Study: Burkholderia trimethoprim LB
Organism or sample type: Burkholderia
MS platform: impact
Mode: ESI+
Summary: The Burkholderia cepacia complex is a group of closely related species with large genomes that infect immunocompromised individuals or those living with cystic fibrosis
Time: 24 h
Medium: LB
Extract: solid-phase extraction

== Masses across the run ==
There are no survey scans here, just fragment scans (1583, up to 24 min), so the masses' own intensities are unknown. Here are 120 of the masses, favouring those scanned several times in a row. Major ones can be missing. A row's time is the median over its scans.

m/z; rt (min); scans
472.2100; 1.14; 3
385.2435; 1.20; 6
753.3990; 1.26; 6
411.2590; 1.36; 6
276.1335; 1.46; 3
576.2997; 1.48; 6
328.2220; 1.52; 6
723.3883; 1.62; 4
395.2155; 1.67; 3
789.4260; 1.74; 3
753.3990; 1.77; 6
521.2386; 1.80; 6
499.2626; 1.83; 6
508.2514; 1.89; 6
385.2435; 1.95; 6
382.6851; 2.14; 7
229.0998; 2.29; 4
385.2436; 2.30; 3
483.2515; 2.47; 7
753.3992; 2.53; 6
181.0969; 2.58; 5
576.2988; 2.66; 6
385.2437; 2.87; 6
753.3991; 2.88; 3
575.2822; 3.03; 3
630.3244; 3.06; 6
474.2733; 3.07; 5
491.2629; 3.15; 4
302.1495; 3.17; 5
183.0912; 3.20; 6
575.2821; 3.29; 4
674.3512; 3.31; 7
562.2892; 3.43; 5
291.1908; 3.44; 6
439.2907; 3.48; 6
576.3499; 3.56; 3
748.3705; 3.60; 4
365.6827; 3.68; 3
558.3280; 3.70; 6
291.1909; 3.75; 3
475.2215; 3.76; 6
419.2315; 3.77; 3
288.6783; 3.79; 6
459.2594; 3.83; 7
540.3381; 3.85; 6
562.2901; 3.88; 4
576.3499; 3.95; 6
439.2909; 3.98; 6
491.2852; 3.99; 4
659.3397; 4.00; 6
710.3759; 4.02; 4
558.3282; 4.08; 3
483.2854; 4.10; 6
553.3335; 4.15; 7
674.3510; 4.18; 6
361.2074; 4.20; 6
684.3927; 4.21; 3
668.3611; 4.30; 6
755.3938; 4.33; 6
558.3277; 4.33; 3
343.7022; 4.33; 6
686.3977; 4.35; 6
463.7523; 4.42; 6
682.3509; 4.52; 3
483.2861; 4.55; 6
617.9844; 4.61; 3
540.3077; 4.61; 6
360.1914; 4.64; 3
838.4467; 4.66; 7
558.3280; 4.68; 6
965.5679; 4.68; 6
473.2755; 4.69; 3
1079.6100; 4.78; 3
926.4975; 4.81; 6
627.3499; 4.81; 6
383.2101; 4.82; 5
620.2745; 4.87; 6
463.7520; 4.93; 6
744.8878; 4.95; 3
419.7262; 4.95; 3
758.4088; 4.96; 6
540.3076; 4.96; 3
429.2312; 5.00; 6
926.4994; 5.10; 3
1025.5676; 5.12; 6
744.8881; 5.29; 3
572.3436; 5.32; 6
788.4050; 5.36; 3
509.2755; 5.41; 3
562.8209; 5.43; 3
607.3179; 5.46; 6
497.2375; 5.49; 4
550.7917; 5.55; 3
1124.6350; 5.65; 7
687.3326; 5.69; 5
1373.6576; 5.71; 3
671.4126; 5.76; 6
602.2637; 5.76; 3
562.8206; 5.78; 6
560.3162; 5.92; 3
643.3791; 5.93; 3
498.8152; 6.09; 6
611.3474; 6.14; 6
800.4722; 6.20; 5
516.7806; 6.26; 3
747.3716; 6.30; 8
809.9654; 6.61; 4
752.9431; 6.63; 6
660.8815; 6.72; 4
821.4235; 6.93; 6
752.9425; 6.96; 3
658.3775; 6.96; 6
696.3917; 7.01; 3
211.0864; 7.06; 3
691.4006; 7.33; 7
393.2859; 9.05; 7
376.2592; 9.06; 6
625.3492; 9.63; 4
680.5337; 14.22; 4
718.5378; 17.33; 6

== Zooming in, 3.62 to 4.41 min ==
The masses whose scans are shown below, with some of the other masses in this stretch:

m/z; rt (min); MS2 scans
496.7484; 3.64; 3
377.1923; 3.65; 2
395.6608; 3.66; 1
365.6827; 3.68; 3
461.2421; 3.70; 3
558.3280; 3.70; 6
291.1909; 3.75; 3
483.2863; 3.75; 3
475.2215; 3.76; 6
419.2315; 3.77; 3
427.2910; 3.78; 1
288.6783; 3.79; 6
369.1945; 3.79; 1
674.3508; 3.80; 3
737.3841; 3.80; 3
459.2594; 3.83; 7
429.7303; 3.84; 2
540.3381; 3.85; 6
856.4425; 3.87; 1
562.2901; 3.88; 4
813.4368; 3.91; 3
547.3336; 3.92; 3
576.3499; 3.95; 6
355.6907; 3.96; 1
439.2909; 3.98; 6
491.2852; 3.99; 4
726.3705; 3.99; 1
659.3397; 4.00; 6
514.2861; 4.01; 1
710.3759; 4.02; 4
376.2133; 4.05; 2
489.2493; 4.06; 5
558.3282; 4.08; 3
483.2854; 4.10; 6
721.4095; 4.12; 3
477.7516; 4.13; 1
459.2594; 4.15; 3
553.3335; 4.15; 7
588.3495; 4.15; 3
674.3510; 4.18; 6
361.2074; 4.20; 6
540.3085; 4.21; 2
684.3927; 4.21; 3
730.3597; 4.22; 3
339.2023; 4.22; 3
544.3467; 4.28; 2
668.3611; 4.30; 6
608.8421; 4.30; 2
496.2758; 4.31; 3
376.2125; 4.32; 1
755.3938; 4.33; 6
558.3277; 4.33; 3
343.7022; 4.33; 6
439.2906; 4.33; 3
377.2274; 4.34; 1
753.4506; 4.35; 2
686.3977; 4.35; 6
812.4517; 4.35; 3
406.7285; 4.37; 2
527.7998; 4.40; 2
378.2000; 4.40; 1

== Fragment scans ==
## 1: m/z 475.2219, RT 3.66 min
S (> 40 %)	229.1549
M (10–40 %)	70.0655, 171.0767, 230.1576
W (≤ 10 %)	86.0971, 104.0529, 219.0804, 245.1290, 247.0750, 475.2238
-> The ion is C20H35N4O7S+.
Fragment ions: 475.2238 C20H35N4O7S+ precursor | 229.1549 C11H21N2O3+ | 171.0767 C7H11N2O3+ | 70.0655 C4H8N+

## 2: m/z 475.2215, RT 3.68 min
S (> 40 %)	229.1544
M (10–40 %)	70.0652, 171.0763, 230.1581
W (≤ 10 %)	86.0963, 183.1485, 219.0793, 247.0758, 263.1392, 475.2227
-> The ion is C20H35N4O7S+.
Fragment ions: 475.2227 C20H35N4O7S+ precursor | 229.1544 C11H21N2O3+ | 219.0793 C8H15N2O3S+ | 171.0763 C7H11N2O3+ | 70.0652 C4H8N+

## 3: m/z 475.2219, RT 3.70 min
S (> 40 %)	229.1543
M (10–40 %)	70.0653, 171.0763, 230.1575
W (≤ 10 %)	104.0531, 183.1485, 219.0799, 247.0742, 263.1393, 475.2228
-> The ion is C20H35N4O7S+.
Fragment ions: 475.2228 C20H35N4O7S+ precursor | 229.1543 C11H21N2O3+ | 171.0763 C7H11N2O3+ | 70.0653 C4H8N+

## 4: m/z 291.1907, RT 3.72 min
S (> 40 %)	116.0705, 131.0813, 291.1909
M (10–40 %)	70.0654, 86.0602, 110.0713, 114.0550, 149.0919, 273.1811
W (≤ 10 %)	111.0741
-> Likely formula C13H26N2O5 ([M+H]+, ion C13H27N2O5+). Likely class: Carboxylic acids and derivatives.
Candidates for C13H26N2O5 [M+H]+, with the chance of each: CCCCCC(O)CC(=O)N(O)CCCC(N)C(=O)O (in silico) 16% | none of these 84%
Fragment ions: 291.1909 C13H27N2O5+ precursor | 273.1811 C13H25N2O4+ | 149.0919 C5H13N2O3+ | 131.0813 C5H11N2O2+ | 116.0705 C5H10NO2+ | 114.0550 C5H8NO2+ | 86.0602 C4H8NO+ | 70.0654 C4H8N+

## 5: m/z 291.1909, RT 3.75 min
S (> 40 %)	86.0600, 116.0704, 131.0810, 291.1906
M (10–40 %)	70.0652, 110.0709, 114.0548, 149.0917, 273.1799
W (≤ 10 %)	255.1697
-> Likely formula C13H26N2O5 ([M+H]+, ion C13H27N2O5+). Likely class: Carboxylic acids and derivatives.
Candidates for C13H26N2O5 [M+H]+, with the chance of each: CCCCCC(O)CC(=O)N(O)CCCC(N)C(=O)O (in silico) 16% | none of these 84%
Fragment ions: 291.1906 C13H27N2O5+ precursor | 273.1799 C13H25N2O4+ | 255.1697 C13H23N2O3+ | 149.0917 C5H13N2O3+ | 131.0810 C5H11N2O2+ | 116.0704 C5H10NO2+ | 114.0548 C5H8NO2+ | 86.0600 C4H8NO+ | 70.0652 C4H8N+

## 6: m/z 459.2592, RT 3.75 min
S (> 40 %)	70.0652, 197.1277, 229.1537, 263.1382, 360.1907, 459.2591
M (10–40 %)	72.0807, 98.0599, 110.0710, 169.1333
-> Likely formula C24H34N4O5 ([M+H]+, ion C24H35N4O5+). Likely class: Polypeptides.
Candidates for C24H34N4O5 [M+H]+, with the chance of each: CC(C)C(N)C(=O)N1CCCC1C(=O)N1CCCC1C(=O)NC(Cc1ccccc1)C(=O)O (in silico) 22% | none of these 78%
Fragment ions: 459.2591 C24H35N4O5+ precursor | 360.1907 C19H26N3O4+ | 263.1382 C14H19N2O3+ | 229.1537 C11H21N2O3+ | 197.1277 C10H17N2O2+ | 169.1333 C9H17N2O+ | 110.0710 C5H8N3+ | 98.0599 C5H8NO+ | 72.0807 C4H10N+ | 70.0652 C4H8N+

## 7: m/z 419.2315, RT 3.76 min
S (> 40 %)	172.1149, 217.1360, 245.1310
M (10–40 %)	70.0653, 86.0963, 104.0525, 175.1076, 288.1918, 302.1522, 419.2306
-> Likely formula C18H34N4O5S ([M+H]+, ion C18H35N4O5S+). Likely class: Polypeptides.
Candidates for C18H34N4O5S [M+H]+, with the chance of each: CSCCC(N)C(=O)NC(CC(C)C)C(=O)NCC(=O)NC(C(=O)O)C(C)C (in silico) 7% | CCC(C)C(NC(=O)C(N)CCSC)C(=O)NCC(=O)NC(C(=O)O)C(C)C (in silico) 5% | none of these 88%
Fragment ions: 419.2306 C18H35N4O5S+ precursor | 302.1522 C13H24N3O3S+ | 288.1918 C13H26N3O4+ | 245.1310 C11H21N2O2S+ | 217.1360 C10H21N2OS+ | 175.1076 C7H15N2O3+ | 172.1149 C9H18NS+ | 104.0525 C4H10NS+ | 86.0963 C5H12N+ | 70.0653 C4H8N+

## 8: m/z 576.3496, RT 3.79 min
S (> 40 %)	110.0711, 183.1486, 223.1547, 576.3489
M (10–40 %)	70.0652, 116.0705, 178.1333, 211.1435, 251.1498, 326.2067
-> Likely formula C28H45N7O6 ([M+H]+, ion C28H46N7O6+).
Fragment ions: 576.3489 C28H46N7O6+ precursor | 326.2067 C16H28N3O4+ | 211.1435 C11H19N2O2+ | 183.1486 C10H19N2O+ | 178.1333 C10H16N3+ | 116.0705 C5H10NO2+ | 110.0711 C5H8N3+ | 70.0652 C4H8N+

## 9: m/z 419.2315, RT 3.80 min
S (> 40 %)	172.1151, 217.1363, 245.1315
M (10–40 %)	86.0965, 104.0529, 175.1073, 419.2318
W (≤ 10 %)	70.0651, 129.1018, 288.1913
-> Likely formula C18H34N4O5S ([M+H]+, ion C18H35N4O5S+). Likely class: Polypeptides.
Candidates for C18H34N4O5S [M+H]+, with the chance of each: CSCCC(N)C(=O)NC(CC(C)C)C(=O)NCC(=O)NC(C(=O)O)C(C)C (in silico) 7% | CCC(C)C(NC(=O)C(N)CCSC)C(=O)NCC(=O)NC(C(=O)O)C(C)C (in silico) 5% | none of these 88%
Fragment ions: 419.2318 C18H35N4O5S+ precursor | 288.1913 C13H26N3O4+ | 245.1315 C11H21N2O2S+ | 217.1363 C10H21N2OS+ | 175.1073 C7H15N2O3+ | 172.1151 C9H18NS+ | 129.1018 C6H13N2O+ | 104.0529 C4H10NS+ | 86.0965 C5H12N+ | 70.0651 C4H8N+

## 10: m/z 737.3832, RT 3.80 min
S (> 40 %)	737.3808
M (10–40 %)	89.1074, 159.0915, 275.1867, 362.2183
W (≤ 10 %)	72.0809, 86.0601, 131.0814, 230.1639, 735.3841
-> Formula C40H46F2N10O2 ([M+H]+), rings plus double bonds: 22. No structure assigned.
Fragment ions: 737.3808 C40H47F2N10O2+ precursor | 159.0915 C10H11N2+ | 131.0814 C5H11N2O2+ | 89.1074 C4H13N2+ | 86.0601 C4H8NO+ | 72.0809 C4H10N+

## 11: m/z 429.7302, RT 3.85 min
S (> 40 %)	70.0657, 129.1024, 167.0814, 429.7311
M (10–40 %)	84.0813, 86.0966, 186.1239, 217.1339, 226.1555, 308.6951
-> Small ions: 129.1024 C6H13N2O+, 86.0966 C5H12N+, 84.0813 C5H10N+, 70.0657 C4H8N+.

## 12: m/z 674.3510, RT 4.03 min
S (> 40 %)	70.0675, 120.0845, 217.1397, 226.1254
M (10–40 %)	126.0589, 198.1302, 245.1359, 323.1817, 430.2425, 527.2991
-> Ion formula probably C32H48N7O9+. This scan alone may not settle the call.
Fragment ions: 245.1359 C8H17N6O3+ | 217.1397 C7H17N6O2+

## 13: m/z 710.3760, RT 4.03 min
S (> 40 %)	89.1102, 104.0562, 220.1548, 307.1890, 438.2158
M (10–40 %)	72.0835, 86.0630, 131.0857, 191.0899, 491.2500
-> Ion formula probably C29H56N7O11S+. This scan alone may not settle the call.
Fragment ions: 131.0857 C10H11+

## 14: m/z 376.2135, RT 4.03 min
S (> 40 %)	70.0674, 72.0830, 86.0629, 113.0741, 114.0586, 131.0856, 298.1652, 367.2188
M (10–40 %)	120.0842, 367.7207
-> Small ions: 131.0856 C10H11+.

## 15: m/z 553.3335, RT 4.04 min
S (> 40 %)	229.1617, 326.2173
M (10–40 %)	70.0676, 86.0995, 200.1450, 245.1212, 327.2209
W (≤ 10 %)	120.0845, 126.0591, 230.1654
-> The ion is C26H45N6O7+. This scan alone may not settle the call.

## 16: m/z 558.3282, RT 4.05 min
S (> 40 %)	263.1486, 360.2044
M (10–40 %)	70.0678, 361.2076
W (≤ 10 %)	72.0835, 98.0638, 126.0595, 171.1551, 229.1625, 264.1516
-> Likely CC(C)C(N)C(=O)NC(C(=O)N1CCCC1C(=O)N1CCCC1C(=O)NC(Cc1ccccc1)C(=O)O)C(C)C or a close isomer (C29H43N5O6, [M+H]+). Likely class: Polypeptides. This scan alone may not settle the call.
Fragment ions: 263.1486 C12H23O6+

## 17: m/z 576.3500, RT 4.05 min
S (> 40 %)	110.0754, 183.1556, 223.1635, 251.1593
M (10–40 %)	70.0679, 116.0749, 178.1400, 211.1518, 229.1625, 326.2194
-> Ion formula probably C28H46N7O6+. This ion alone may not settle the call.

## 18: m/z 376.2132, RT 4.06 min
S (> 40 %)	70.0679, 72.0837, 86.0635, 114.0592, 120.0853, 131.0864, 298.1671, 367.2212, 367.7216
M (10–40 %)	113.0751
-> Mass differences fit C6H6 to 298.1671. Small ions: 131.0864 C10H11+.

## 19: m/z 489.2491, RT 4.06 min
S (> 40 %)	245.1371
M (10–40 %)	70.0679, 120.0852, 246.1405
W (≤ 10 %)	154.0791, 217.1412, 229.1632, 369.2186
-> The ion is C28H33N4O4+. This scan alone may not settle the call.
Fragment ions: 369.2186 C22H29N2O3+

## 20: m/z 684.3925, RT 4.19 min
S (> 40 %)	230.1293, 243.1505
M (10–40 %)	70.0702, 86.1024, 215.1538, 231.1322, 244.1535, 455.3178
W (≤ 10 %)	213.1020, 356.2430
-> Likely formula C31H53N7O10 ([M+H]+, ion C31H54N7O10+). Likely class: Carboxylic acids and derivatives. This scan alone may not settle the call.
Fragment ions: 243.1505 C15H19N2O+ | 230.1293 C13H16N3O+ | 215.1538 C14H19N2+ | 213.1020 C13H13N2O+

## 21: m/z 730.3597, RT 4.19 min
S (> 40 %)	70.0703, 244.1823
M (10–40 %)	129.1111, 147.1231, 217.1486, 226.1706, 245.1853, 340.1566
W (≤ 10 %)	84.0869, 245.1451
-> Likely formula C35H51N7O8S ([M+H]+, ion C35H52N7O8S+). Likely class: Carboxylic acids and derivatives. This scan alone may not settle the call.
Fragment ions: 244.1823 C17H24O+• | 226.1706 C17H22+• | 217.1486 C9H21N4S+

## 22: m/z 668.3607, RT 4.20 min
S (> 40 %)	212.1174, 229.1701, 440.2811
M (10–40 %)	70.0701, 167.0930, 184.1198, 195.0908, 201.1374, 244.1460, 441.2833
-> Likely formula C30H49N7O10 ([M+H]+, ion C30H50N7O10+). Likely class: Peptidomimetics. This scan alone may not settle the call.
Fragment ions: 244.1460 C16H20O2+• | 229.1701 C15H21N2+ | 212.1174 C13H14N3+ | 195.0908 C13H11N2+ | 184.1198 C7H14N5O+ | 167.0930 C7H11N4O+

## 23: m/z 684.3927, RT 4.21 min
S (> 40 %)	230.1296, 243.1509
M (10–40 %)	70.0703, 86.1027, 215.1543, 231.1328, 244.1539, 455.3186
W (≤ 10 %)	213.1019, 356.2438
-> Ion formula probably C31H54N7O10+. This scan alone may not settle the call.

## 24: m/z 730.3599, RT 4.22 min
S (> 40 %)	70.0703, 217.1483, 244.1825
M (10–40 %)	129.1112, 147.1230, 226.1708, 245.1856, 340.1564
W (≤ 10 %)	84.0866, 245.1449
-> Likely formula C35H51N7O8S ([M+H]+, ion C35H52N7O8S+). This scan alone may not settle the call.
Fragment ions: 244.1825 C17H24O+• | 226.1708 C17H22+• | 217.1483 C9H21N4S+

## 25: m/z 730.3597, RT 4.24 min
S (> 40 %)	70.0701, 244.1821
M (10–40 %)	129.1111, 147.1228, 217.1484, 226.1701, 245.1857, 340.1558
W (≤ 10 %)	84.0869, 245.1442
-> Likely formula C35H51N7O8S ([M+H]+, ion C35H52N7O8S+). Likely class: Carboxylic acids and derivatives. This scan alone may not settle the call.
Fragment ions: 217.1484 C9H21N4S+

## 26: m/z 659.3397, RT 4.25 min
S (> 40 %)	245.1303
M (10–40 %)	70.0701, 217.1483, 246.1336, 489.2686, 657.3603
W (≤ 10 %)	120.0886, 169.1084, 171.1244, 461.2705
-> The ion is C32H47N6O9+. This scan alone may not settle the call.

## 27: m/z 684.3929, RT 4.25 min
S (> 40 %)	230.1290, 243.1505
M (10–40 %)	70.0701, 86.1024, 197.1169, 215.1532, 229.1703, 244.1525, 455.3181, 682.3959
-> Likely formula C31H53N7O10 ([M+H]+, ion C31H54N7O10+). This scan alone may not settle the call.
Fragment ions: 243.1505 C15H19N2O+ | 230.1290 C13H16N3O+ | 229.1703 C15H21N2+ | 215.1532 C14H19N2+ | 197.1169 C11H17O3+

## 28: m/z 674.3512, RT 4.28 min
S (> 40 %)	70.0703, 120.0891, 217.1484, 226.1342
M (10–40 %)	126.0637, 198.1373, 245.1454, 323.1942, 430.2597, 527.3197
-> Ion formula probably C32H48N7O9+. This scan alone may not settle the call.

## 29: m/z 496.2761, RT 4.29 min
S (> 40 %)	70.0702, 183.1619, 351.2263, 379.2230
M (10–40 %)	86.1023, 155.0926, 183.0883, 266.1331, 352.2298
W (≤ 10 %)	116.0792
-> Likely formula C23H37N5O7 ([M+H]+, ion C23H38N5O7+). This scan alone may not settle the call.
Fragment ions: 379.2230 C20H31N2O5+ | 183.0883 C7H11N4O2+ | 155.0926 C6H11N4O+

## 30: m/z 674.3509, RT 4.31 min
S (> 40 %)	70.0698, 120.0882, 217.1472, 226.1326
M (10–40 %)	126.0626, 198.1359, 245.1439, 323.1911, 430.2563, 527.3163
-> Ion formula probably C32H48N7O9+. This scan alone may not settle the call.
Fragment ions: 527.3163 C24H43N6O7+ | 217.1472 C14H19NO+• | 198.1359 C8H16N5O+

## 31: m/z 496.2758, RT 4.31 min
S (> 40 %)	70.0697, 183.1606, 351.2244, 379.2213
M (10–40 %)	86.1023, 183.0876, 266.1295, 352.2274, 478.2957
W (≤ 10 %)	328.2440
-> Likely formula C23H37N5O7 ([M+H]+, ion C23H38N5O7+). This scan alone may not settle the call.
Fragment ions: 351.2244 C14H31N4O6+ | 266.1295 C16H16N3O+ | 183.1606 C9H19N4+ | 183.0876 C7H11N4O2+

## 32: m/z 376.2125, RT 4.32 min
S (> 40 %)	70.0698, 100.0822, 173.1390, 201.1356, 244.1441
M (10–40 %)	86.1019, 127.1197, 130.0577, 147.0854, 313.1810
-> Small ions: 173.1390 C7H17N4O+.

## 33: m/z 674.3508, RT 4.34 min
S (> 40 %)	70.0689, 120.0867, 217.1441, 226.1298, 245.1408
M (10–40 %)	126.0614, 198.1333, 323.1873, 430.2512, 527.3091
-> Ion formula probably C32H48N7O9+. Likely class: Polypeptides. This scan alone may not settle the call.
Fragment ions: 323.1873 C19H23N4O+

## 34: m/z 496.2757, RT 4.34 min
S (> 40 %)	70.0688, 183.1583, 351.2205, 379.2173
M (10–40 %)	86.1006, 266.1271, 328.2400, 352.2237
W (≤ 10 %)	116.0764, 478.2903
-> The ion is C23H38N5O7+. This scan alone may not settle the call.

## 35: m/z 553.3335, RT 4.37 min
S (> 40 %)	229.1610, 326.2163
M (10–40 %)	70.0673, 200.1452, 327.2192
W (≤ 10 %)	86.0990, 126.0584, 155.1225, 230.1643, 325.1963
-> The ion is C26H45N6O7+. This scan alone may not settle the call.

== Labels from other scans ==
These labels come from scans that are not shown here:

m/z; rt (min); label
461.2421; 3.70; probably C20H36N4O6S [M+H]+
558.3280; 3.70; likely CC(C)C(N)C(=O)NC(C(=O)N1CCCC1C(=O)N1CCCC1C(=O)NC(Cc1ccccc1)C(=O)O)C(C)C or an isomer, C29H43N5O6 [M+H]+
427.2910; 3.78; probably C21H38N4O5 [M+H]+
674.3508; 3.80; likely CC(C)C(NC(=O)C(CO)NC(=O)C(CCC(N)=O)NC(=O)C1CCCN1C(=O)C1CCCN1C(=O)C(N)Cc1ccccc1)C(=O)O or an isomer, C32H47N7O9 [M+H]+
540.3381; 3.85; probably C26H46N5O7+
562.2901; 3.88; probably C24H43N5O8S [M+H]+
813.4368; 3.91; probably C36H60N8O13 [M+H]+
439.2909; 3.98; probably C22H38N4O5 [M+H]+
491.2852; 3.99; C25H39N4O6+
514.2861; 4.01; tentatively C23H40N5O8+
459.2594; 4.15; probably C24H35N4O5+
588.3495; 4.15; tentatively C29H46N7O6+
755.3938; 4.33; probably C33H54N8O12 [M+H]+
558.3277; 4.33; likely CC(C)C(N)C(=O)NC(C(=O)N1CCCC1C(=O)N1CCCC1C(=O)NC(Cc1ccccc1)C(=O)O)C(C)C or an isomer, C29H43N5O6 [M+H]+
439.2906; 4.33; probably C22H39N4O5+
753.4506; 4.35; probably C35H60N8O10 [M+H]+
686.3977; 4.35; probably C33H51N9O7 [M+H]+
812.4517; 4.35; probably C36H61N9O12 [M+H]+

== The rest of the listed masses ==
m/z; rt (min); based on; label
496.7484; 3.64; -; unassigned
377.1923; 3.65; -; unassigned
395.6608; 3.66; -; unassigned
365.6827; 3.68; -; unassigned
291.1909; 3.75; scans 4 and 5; probably C13H26N2O5 [M+H]+
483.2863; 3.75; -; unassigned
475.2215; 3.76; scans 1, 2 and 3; C20H35N4O7S+
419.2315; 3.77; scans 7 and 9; probably C18H34N4O5S [M+H]+
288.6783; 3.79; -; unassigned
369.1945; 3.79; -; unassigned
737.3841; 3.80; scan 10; probably C40H46F2N10O2 [M+H]+
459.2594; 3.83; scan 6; probably C24H34N4O5 [M+H]+
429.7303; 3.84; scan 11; unassigned
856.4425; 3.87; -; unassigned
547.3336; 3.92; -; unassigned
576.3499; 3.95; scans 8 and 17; probably C28H45N7O6 [M+H]+
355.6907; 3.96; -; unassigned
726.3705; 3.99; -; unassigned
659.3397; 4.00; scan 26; probably C32H47N6O9+
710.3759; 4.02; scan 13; tentatively C29H56N7O11S+
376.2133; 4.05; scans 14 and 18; unassigned
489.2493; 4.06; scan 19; probably C28H33N4O4+
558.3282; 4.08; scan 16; likely CC(C)C(N)C(=O)NC(C(=O)N1CCCC1C(=O)N1CCCC1C(=O)NC(Cc1ccccc1)C(=O)O)C(C)C or an isomer, C29H43N5O6 [M+H]+
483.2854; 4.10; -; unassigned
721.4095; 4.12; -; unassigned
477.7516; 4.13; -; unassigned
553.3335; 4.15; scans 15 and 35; probably C26H45N6O7+
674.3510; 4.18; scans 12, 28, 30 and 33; tentatively C32H48N7O9+
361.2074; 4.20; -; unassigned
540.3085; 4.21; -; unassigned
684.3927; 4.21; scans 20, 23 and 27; probably C31H53N7O10 [M+H]+
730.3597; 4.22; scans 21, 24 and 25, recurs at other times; probably C35H51N7O8S [M+H]+ (perhaps background, or a peak's tail)
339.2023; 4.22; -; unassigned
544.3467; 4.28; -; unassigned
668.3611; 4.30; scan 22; probably C30H49N7O10 [M+H]+
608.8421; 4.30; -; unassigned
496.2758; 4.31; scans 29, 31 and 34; probably C23H37N5O7 [M+H]+
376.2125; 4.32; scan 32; unassigned
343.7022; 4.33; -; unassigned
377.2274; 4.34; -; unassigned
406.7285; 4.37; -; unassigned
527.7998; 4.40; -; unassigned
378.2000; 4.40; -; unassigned